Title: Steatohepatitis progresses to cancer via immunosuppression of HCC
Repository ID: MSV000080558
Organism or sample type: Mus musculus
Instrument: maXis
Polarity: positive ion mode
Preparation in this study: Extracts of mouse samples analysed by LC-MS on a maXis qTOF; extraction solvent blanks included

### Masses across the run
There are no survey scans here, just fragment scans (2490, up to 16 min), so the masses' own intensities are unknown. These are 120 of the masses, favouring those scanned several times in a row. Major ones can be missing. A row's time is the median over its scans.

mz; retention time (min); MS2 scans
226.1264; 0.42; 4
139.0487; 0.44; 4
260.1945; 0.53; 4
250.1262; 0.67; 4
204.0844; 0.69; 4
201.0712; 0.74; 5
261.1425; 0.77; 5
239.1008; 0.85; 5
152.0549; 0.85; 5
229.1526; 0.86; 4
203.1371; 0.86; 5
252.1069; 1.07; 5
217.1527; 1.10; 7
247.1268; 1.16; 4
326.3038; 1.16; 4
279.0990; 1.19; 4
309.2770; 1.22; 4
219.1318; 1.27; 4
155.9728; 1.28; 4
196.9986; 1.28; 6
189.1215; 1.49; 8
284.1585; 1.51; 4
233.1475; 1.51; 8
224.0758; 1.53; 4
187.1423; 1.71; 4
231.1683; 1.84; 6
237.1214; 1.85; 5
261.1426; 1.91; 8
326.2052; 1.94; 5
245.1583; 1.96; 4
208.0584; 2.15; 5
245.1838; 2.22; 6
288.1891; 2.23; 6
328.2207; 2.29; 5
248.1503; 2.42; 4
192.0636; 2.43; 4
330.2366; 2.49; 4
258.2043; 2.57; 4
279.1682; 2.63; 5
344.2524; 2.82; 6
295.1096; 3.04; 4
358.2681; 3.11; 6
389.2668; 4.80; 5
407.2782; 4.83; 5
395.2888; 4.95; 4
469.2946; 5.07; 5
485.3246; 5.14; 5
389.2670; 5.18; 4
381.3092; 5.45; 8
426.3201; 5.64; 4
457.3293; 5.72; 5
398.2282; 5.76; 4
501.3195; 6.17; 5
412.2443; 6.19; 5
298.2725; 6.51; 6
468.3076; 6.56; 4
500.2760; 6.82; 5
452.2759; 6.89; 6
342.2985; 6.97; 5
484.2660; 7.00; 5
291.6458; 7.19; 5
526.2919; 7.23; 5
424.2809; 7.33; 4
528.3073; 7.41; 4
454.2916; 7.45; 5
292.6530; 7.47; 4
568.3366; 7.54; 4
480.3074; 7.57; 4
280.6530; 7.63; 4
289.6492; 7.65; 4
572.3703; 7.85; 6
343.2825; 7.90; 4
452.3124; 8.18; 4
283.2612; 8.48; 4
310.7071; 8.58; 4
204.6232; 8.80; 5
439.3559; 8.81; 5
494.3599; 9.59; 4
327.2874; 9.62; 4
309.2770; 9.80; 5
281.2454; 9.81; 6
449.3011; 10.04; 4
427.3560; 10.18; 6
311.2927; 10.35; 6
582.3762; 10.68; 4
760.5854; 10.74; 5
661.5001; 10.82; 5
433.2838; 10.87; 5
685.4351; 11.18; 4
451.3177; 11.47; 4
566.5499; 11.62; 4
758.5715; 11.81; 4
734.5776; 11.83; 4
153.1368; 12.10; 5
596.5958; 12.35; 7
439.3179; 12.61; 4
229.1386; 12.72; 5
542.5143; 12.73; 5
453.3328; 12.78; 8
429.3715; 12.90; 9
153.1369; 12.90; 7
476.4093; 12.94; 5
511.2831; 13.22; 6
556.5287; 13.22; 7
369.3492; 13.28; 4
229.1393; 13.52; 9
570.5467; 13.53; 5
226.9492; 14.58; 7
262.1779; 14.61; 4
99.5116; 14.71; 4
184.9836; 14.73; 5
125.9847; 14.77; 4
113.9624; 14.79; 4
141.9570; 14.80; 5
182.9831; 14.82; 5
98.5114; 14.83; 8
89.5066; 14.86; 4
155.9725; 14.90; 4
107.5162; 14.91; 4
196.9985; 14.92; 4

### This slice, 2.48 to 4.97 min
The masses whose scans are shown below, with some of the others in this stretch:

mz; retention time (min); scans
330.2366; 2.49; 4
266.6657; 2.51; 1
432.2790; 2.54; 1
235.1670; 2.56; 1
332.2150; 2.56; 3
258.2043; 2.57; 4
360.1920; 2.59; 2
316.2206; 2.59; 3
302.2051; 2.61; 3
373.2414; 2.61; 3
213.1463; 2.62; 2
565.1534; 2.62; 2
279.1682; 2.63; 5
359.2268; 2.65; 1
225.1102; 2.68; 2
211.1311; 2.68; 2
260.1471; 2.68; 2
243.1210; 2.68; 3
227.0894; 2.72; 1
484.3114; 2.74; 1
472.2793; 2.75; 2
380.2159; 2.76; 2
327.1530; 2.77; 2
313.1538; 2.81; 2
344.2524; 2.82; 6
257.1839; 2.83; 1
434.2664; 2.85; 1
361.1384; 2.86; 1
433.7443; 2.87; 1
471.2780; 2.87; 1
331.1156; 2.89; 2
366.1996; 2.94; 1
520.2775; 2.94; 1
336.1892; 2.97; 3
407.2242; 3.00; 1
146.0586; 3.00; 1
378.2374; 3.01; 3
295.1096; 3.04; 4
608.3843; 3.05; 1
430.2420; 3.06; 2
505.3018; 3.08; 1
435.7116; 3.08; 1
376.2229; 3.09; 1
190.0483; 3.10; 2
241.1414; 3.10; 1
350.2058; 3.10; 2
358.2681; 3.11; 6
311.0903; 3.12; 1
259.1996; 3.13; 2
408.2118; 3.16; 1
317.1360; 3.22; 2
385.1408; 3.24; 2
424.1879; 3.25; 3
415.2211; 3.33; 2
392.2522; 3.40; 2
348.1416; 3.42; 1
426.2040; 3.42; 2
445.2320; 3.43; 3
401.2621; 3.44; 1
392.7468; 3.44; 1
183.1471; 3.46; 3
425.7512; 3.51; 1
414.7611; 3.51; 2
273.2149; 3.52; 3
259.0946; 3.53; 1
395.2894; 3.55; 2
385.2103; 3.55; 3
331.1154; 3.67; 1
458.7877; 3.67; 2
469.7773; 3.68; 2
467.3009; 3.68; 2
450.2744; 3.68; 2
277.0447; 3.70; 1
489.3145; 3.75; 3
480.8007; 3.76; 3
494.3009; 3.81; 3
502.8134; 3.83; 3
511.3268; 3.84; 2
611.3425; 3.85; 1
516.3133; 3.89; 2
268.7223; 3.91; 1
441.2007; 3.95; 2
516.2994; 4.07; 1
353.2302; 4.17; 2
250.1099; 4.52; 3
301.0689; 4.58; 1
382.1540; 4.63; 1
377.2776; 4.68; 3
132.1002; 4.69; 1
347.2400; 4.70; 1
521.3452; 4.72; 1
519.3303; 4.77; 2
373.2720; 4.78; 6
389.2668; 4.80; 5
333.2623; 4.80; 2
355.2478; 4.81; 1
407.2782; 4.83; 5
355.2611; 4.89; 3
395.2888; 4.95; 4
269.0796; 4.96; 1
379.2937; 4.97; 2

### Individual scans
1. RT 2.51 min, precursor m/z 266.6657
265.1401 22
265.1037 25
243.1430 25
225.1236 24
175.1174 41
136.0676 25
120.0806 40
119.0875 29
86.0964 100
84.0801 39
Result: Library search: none. No confident formula.

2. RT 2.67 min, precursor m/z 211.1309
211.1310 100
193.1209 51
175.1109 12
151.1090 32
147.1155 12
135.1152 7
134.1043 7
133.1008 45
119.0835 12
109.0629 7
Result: Ion formula C12H19O3+; adduct and structure open. Estimated probability 0.99.
Fragment ions: 109.0629 C7H9O+ loss of C5H10O2 | 119.0835 C9H11+ loss of C3H8O3 | 133.1008 C10H13+ loss of C2H6O3 | 135.1152 C10H15+ loss of C2H4O3 | 147.1155 C11H15+ loss of CH2O2 + H2O | 175.1109 C12H15O+ loss of 2 H2O | 193.1209 C12H17O2+ loss of H2O | 211.1310 precursor

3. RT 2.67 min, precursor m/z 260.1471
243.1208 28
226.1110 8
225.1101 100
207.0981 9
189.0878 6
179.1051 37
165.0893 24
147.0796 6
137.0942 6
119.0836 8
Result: Likely formula C12H18O5 ([M+NH4]+, ion C12H22NO5+). Estimated probability 0.95.
Fragment ions: 119.0836 C9H11+ | 137.0942 C9H13O+ loss of C3H9NO4 | 147.0796 C10H11O+ | 165.0893 C10H13O2+ | 179.1051 C11H15O2+ | 225.1101 C12H17O4+ loss of H2O + NH3 | 243.1208 C12H19O5+ loss of NH3

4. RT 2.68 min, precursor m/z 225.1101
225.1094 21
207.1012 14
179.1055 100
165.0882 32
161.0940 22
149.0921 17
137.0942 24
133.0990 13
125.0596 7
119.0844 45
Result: Comes out with scan 3, and together they fit one molecule, C12H18O5, as [M+NH4]+ there and [M+H-H2O]+ here. So this ion is probably C12H17O4+.
Fragment ions: 119.0844 C9H11+ loss of C3H6O4 | 125.0596 C7H9O2+ loss of C5H8O2 | 133.0990 C10H13+ loss of C2H4O4 | 137.0942 C9H13O+ loss of C3H4O3 | 161.0940 C11H13O+ loss of CH2O2 + H2O | 179.1055 C11H15O2+ loss of CH2O2 | 207.1012 C12H15O3+ loss of H2O | 225.1094 precursor

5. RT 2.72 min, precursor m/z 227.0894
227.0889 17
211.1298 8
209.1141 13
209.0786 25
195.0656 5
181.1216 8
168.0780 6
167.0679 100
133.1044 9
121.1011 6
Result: Best ion formula, uncertain: C11H15O5+. The call may need more than this one scan. Estimated probability 0.55.
Fragment ions: 121.1011 C9H13+ loss of C2H2O5 | 167.0679 C9H11O3+ loss of C2H4O2 | 209.0786 C11H13O4+ loss of H2O | 227.0889 precursor

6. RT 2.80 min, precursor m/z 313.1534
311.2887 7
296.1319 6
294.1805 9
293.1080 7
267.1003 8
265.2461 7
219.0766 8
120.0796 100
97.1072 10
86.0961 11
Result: Likely formula C18H20N2O3 ([M+H]+, ion C18H21N2O3+). Estimated probability 0.93.
Possible structures for C18H20N2O3 [M+H]+ (probability): Phe-Phe, NC(Cc1ccccc1)C(=O)NC(Cc1ccccc1)C(=O)O: 0.22 | other: 0.78
Fragment ions: 86.0961 C5H12N+ | 120.0796 C8H10N+ loss of C10H11NO3 | 267.1003 C17H15O3+ loss of CH6N2

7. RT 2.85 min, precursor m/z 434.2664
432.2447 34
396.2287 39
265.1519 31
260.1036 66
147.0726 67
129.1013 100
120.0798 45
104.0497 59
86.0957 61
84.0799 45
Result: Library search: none. No confident formula. Small ions: 120.0798 C8H10N+, 104.0497 C7H6N+, 86.0957 C5H12N+, 84.0799 C5H10N+.

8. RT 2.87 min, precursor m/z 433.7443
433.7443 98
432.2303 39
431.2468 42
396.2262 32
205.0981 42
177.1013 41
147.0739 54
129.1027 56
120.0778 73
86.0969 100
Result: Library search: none. No confident formula. Small ions: 86.0969 C5H12N+.

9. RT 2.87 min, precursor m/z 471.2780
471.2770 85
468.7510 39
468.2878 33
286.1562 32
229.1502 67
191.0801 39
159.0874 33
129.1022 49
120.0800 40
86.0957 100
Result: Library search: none. No confident formula. Small ions: 129.1022 C6H13N2O+, 120.0800 C8H10N+, 86.0957 C5H12N+.

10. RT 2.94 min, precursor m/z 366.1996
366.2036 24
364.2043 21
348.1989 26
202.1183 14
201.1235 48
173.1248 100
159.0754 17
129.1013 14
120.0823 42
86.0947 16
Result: Best ion formula, uncertain: C18H28N3O5+.

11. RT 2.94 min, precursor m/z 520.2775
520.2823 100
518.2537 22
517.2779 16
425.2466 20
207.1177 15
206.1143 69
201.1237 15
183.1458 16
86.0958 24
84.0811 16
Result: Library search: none. No confident formula. Small ions: 86.0958 C5H12N+, 84.0811 C5H10N+.

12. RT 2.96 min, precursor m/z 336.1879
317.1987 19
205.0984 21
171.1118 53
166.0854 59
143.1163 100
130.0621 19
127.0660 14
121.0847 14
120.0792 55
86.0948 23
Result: Likely formula C17H25N3O4 ([M+H]+, ion C17H26N3O4+). A better scan would help confirm this. Estimated probability 0.78.
Possible structures for C17H25N3O4 [M+H]+ (probability): Phe-Gly-Leu, CC(C)CC(NC(=O)CNC(=O)C(N)Cc1ccccc1)C(=O)O: 0.16 | Leu-Gly-Phe, CC(C)CC(N)C(=O)NCC(=O)NC(Cc1ccccc1)C(=O)O: 0.07 | Gly-Phe-Leu, CC(C)CC(NC(=O)C(Cc1ccccc1)NC(=O)CN)C(=O)O: 0.07 | Phe-Gly-Ile, CCC(C)C(NC(=O)CNC(=O)C(N)Cc1ccccc1)C(=O)O: 0.06 | Gly-Leu-Phe, CC(C)CC(NC(=O)CN)C(=O)NC(Cc1ccccc1)C(=O)O: 0.06 | other: 0.58
Fragment ions: 86.0948 C5H12N+ | 120.0792 C8H10N+ | 143.1163 C7H15N2O+ loss of C10H11NO3 | 166.0854 C9H12NO2+ loss of C8H14N2O2 | 171.1118 C8H15N2O2+ loss of C9H11NO2 | 205.0984 C16H13+

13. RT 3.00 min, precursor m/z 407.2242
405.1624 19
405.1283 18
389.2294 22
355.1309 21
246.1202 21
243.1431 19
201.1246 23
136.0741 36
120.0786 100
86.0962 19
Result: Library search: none. No confident formula. Small ions: 86.0962 C5H12N+.

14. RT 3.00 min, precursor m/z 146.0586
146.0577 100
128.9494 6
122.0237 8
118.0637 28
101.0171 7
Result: Best ion formula, uncertain: C9H8NO+. Estimated probability 0.51.
Fragment ions: 118.0637 C8H8N+ loss of CO | 146.0577 precursor

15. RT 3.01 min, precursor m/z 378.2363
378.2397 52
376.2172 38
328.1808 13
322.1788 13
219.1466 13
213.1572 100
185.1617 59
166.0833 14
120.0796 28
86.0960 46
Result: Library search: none. No confident formula. Small ions: 120.0796 C8H10N+, 86.0960 C5H12N+.

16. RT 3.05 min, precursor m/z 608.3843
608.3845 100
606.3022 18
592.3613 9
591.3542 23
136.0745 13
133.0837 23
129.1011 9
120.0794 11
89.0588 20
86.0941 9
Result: Best ion formula, uncertain: C26H58NO14+.

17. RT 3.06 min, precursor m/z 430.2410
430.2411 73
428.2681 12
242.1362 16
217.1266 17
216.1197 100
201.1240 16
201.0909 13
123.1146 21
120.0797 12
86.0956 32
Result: [M+H]+ of C21H35NO8; best candidate, uncertain: COC(=O)CCC(=O)OCCN1C(C)(C)CC(OC(=O)CCC(=O)OC)CC1(C)C. A better scan would help confirm this. Estimated probability 0.58.
Possible structures for C21H35NO8 [M+H]+ (probability): COC(=O)CCC(=O)OCCN1C(C)(C)CC(OC(=O)CCC(=O)OC)CC1(C)C: 0.58 | other: 0.42
Fragment ions: 86.0956 C5H12N+ | 120.0797 C8H10N+ | 216.1197 C10H18NO4+ | 242.1362 C12H20NO4+ loss of C9H16O4 | 430.2411 precursor

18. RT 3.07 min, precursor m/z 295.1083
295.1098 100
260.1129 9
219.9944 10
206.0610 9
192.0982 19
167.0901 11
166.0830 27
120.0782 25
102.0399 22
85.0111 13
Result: Best ion formula, uncertain: C14H19N2O3S+. A better scan would help confirm this.

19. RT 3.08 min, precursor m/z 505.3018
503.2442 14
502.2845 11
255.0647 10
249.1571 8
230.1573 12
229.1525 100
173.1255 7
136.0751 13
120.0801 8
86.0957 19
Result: [M+H]+ of C26H40N4O6; a weak lead is CCC(C)C(NC(=O)C1CCCN1C(=O)C(NC(=O)C(N)Cc1ccc(O)cc1)C(C)CC)C(=O)O or something close to it. A better scan would help confirm this. Estimated probability 0.52.
Possible structures for C26H40N4O6 [M+H]+ (probability): CCC(C)C(NC(=O)C1CCCN1C(=O)C(NC(=O)C(N)Cc1ccc(O)cc1)C(C)CC)C(=O)O: 0.31 | CCC(C)C(NC(=O)C1CCCN1C(=O)C(CC(C)C)NC(=O)C(N)Cc1ccc(O)cc1)C(=O)O (in silico): 0.03 | other: 0.66
Fragment ions: 86.0957 C5H12N+ | 120.0801 C8H10N+ | 136.0751 C8H10NO+ | 229.1525 C11H21N2O3+ | 249.1571 C14H21N2O2+

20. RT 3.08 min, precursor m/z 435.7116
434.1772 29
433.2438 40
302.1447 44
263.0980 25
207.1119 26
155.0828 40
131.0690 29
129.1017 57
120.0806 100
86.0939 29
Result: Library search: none. No confident formula. Small ions: 129.1017 C6H13N2O+, 120.0806 C8H10N+.

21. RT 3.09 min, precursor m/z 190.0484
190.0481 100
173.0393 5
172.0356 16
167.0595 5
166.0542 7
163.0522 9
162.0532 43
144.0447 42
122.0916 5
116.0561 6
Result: Best ion formula, uncertain: C10H8NO3+. A better scan would help confirm this.

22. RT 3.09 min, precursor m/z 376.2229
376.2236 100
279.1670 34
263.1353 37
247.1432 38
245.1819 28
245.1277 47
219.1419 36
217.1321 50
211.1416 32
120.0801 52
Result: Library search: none. No confident formula. Small ions: 120.0801 C8H10N+.

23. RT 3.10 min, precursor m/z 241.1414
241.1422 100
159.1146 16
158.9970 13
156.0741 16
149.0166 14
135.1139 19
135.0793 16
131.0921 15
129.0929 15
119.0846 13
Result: Best ion formula, uncertain: C13H21O4+. A better scan would help confirm this. Much of the strong signal is not assigned to this ion.

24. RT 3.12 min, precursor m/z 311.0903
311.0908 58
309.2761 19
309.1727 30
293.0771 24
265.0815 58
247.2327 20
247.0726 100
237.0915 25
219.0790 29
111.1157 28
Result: Likely formula C18H14O5 ([M+H]+, ion C18H15O5+).

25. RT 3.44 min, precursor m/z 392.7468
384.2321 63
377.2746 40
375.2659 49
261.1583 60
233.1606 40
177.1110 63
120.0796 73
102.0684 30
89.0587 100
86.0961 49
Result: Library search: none. No confident formula. Small ions: 120.0796 C8H10N+, 89.0587 C4H9O2+, 86.0961 C5H12N+.

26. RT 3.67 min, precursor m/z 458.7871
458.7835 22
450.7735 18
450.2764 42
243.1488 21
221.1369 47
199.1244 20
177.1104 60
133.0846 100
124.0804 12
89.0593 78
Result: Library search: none. No confident formula. Small ions: 89.0593 C4H9O2+.

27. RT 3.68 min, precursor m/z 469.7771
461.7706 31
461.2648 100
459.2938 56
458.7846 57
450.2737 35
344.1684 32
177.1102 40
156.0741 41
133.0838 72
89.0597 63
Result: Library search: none. No confident formula. Small ions: 89.0597 C4H9O2+.

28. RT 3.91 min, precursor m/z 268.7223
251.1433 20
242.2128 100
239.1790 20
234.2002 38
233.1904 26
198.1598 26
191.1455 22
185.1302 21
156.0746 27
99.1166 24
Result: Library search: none. No confident formula.

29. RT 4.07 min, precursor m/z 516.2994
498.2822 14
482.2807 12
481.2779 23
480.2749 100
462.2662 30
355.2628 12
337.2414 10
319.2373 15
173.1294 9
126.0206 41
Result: [M+H]+ of C26H45NO7S; best candidate, uncertain: taurohyocholic acid, CC(CCC(=O)NCCS(=O)(=O)O)C1CCC2C3C(O)C(O)C4CC(O)CCC4(C)C3CCC12C. Estimated probability 0.53. Likely class: Steroids and steroid derivatives.
Possible structures for C26H45NO7S [M+H]+ (probability): taurohyocholic acid, CC(CCC(=O)NCCS(=O)(=O)O)C1CCC2C3C(O)C(O)C4CC(O)CCC4(C)C3CCC12C: 0.53 | CC(CCC(=O)NCCS(=O)(=O)O)C1CCC2C3CC(O)C4CC(O)CCC4(C)C3CC(O)C12C: 0.07 | CC(CCC(=O)NCCS(=O)(=O)O)C1CCC2C3(O)CCC4CC(O)CCC4(C)C3CC(O)C12C: 0.05 | other: 0.35
Fragment ions: 126.0206 C2H8NO3S+ | 319.2373 C24H31+ | 462.2662 C26H40NO4S+ loss of 3 H2O | 480.2749 C26H42NO5S+ loss of 2 H2O | 498.2822 C26H44NO6S+ loss of H2O

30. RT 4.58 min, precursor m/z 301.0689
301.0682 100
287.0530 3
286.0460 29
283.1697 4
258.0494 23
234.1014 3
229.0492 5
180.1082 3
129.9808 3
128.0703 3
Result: Ion formula C16H13O6+; adduct and structure open. Estimated probability 1.00.
Fragment ions: 229.0492 C13H9O4+ loss of C3H4O2 | 258.0494 C14H10O5+• | 286.0460 C15H10O6+• | 287.0530 C15H11O6+ loss of CH2 | 301.0682 precursor

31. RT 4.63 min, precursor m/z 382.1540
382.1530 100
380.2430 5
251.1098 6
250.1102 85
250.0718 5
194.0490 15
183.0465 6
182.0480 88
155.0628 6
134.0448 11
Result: Likely CSc1nc(NCC=C(C)C)c2ncn(C3OC(CO)C(O)C3O)c2n1 (C16H23N5O4S, [M+H]+). Estimated probability 0.74. Likely class: Purine nucleosides.
Possible structures for C16H23N5O4S [M+H]+ (probability): CSc1nc(NCC=C(C)C)c2ncn(C3OC(CO)C(O)C3O)c2n1: 0.74 | other: 0.26
Fragment ions: 155.0628 C7H11N2S+ | 183.0465 C9H11O2S+ loss of C7H13N5O2 | 250.1102 C11H16N5S+ from *n1cnc2c(NCC=C(C)C)nc(SC)nc21 | 382.1530 precursor

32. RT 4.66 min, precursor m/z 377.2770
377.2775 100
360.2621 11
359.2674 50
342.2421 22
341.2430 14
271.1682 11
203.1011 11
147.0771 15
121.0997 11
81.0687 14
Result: Best ion formula, uncertain: C22H37N2O3+. A better scan would help confirm this.

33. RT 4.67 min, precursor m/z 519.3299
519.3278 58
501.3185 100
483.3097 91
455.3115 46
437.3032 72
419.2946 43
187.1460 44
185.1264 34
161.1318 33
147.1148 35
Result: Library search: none. No confident formula. Neutral losses: H2O to 501.3185, CH2O2 + H2O to 455.3115. Small ions: 161.1318 C12H17+.

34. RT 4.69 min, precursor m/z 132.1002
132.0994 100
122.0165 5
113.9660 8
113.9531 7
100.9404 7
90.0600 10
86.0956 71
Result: Likely formula C6H13NO2 ([M+H]+, ion C6H14NO2+). Estimated probability 0.85. Likely class: Carboxylic acids and derivatives.
Possible structures for C6H13NO2 [M+H]+ (probability): Isoleucine, CCC(C)C(N)C(=O)O: 0.16 | Leucine, CC(C)CC(N)C(=O)O: 0.05 | other: 0.79
Fragment ions: 86.0956 C5H12N+ loss of CH2O2 | 132.0994 precursor

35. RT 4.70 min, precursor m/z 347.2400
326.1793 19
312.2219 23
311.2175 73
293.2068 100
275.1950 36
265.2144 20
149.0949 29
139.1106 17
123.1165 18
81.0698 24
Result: Best ion formula, uncertain: C18H35O6+. Estimated probability 0.54.
Possible structures for C18H34O6 [M+H]+ (probability): Phloionic acid, O=C(O)CCCCCCCC(O)C(O)CCCCCCCC(=O)O: 0.39 | other: 0.61
Fragment ions: 81.0698 C6H9+ | 123.1165 C9H15+ | 139.1106 C9H15O+ | 149.0949 C10H13O+ | 265.2144 C17H29O2+ | 293.2068 C18H29O3+ loss of 3 H2O | 311.2175 C18H31O4+ loss of 2 H2O

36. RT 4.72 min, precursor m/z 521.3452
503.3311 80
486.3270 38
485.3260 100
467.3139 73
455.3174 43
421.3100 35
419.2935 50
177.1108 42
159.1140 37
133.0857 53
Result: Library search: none. No confident formula. Neutral losses: H2O to 503.3311, 3 H2O to 467.3139.

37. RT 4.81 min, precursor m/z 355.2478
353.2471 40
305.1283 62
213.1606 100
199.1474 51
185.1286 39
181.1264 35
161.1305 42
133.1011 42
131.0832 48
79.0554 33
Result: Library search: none. No confident formula. Small ions: 133.1011 C10H13+.

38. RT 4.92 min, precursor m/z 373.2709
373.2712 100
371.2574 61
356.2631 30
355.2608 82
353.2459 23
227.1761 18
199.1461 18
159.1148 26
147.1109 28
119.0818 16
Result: Best ion formula, uncertain: C24H37O3+.

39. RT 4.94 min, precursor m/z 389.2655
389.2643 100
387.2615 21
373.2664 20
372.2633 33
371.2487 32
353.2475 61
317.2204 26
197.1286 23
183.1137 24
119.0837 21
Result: Ion formula C24H37O4+; adduct and structure open. A better scan would help confirm this.

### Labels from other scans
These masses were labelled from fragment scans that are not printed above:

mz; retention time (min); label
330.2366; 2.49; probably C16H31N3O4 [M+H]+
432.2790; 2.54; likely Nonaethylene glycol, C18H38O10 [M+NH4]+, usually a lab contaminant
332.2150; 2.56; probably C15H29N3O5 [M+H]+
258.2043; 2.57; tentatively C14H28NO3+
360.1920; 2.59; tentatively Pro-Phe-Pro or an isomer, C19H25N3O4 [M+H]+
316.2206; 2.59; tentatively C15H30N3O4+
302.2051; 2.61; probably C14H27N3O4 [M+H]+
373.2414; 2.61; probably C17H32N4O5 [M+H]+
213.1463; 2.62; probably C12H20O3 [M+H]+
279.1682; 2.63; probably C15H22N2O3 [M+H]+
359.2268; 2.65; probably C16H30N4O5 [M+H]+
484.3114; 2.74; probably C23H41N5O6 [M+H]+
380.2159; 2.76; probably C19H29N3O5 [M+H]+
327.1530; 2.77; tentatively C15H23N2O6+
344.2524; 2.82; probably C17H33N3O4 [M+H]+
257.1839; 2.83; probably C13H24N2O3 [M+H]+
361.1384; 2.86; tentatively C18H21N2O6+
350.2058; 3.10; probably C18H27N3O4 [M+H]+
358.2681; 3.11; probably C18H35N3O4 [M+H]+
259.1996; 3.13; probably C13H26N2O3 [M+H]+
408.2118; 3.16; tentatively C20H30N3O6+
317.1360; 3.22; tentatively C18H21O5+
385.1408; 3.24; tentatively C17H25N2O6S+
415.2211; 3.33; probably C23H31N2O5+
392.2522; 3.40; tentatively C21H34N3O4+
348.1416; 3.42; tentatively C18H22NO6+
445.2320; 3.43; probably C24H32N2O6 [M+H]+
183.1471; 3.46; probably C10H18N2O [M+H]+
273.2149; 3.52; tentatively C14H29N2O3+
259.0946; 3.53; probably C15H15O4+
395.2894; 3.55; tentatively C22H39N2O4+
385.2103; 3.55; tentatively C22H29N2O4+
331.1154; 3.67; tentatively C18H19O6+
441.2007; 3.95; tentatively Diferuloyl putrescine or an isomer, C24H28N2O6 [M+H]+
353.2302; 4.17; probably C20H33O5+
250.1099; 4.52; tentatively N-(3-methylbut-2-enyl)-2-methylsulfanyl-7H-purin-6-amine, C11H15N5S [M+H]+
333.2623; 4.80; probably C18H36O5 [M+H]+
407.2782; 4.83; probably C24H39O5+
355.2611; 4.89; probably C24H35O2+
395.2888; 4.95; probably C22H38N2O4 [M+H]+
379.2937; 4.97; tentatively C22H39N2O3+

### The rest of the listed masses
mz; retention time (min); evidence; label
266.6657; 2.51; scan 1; unknown
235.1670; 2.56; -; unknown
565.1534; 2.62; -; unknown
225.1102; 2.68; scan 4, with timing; probably [M+H-H2O]+ of the molecule that gives 260.1471 (C12H18O5)
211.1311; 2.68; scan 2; C12H19O3+
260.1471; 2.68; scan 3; probably C12H18O5 [M+NH4]+
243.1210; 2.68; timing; probably [M+H]+ of the molecule that gives 260.1471 (C12H18O5)
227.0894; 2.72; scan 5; tentatively C11H15O5+
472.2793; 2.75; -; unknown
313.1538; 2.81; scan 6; probably C18H20N2O3 [M+H]+
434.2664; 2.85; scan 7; unknown
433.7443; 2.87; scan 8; unknown
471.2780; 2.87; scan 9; unknown
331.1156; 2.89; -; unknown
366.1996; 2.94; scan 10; tentatively C18H28N3O5+
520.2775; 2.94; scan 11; unknown
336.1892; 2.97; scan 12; probably C17H25N3O4 [M+H]+
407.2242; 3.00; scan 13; unknown
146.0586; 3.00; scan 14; tentatively C9H8NO+
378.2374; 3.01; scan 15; unknown
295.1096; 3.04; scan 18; tentatively C14H19N2O3S+
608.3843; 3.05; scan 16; tentatively C26H58NO14+
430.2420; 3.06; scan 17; tentatively COC(=O)CCC(=O)OCCN1C(C)(C)CC(OC(=O)CCC(=O)OC)CC1(C)C, C21H35NO8 [M+H]+, usually a lab contaminant
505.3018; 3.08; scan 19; tentatively CCC(C)C(NC(=O)C1CCCN1C(=O)C(NC(=O)C(N)Cc1ccc(O)cc1)C(C)CC)C(=O)O or an isomer, C26H40N4O6 [M+H]+
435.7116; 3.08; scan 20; unknown
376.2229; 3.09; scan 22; unknown
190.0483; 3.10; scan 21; tentatively C10H8NO3+
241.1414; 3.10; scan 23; tentatively C13H21O4+ (the spectrum may be mixed)
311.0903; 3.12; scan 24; probably C18H14O5 [M+H]+
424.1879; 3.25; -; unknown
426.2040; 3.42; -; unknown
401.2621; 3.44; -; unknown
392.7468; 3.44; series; likely a PEG-type polymer or detergent, one of a series 44.026 Da apart in neutral mass
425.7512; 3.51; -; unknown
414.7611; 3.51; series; likely a PEG-type polymer or detergent, one of a series 44.026 Da apart in neutral mass
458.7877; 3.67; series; likely a PEG-type polymer or detergent, one of a series 44.026 Da apart in neutral mass
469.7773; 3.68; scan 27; unknown
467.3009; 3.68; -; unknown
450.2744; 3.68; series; likely a PEG-type polymer or detergent, one of a series 44.026 Da apart in neutral mass
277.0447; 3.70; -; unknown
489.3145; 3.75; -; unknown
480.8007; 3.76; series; likely a PEG-type polymer or detergent, one of a series 44.026 Da apart in neutral mass
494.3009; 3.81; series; likely a PEG-type polymer or detergent, one of a series 44.026 Da apart in neutral mass
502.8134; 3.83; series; likely a PEG-type polymer or detergent, one of a series 44.026 Da apart in neutral mass
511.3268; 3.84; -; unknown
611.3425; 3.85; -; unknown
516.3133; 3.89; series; likely a PEG-type polymer or detergent, one of a series 44.026 Da apart in neutral mass
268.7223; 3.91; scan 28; unknown
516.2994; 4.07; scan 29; tentatively taurohyocholic acid, C26H45NO7S [M+H]+
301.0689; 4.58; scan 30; C16H13O6+
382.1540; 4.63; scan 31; likely CSc1nc(NCC=C(C)C)c2ncn(C3OC(CO)C(O)C3O)c2n1, C16H23N5O4S [M+H]+
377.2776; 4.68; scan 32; tentatively C22H37N2O3+
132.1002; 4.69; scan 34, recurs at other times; probably C6H13NO2 [M+H]+ (perhaps background, or a peak's tail)
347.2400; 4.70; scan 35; tentatively C18H35O6+
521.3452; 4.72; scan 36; unknown
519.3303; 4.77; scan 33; unknown
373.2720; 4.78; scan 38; tentatively C24H37O3+
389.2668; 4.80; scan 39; probably C24H37O4+
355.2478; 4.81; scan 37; unknown
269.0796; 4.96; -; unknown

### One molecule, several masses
- At 2.68 min, 3 masses probably come from one molecule, C12H18O5: 260.1471 [M+NH4]+, 243.1210 [M+H]+ and 225.1102 [M+H-H2O]+.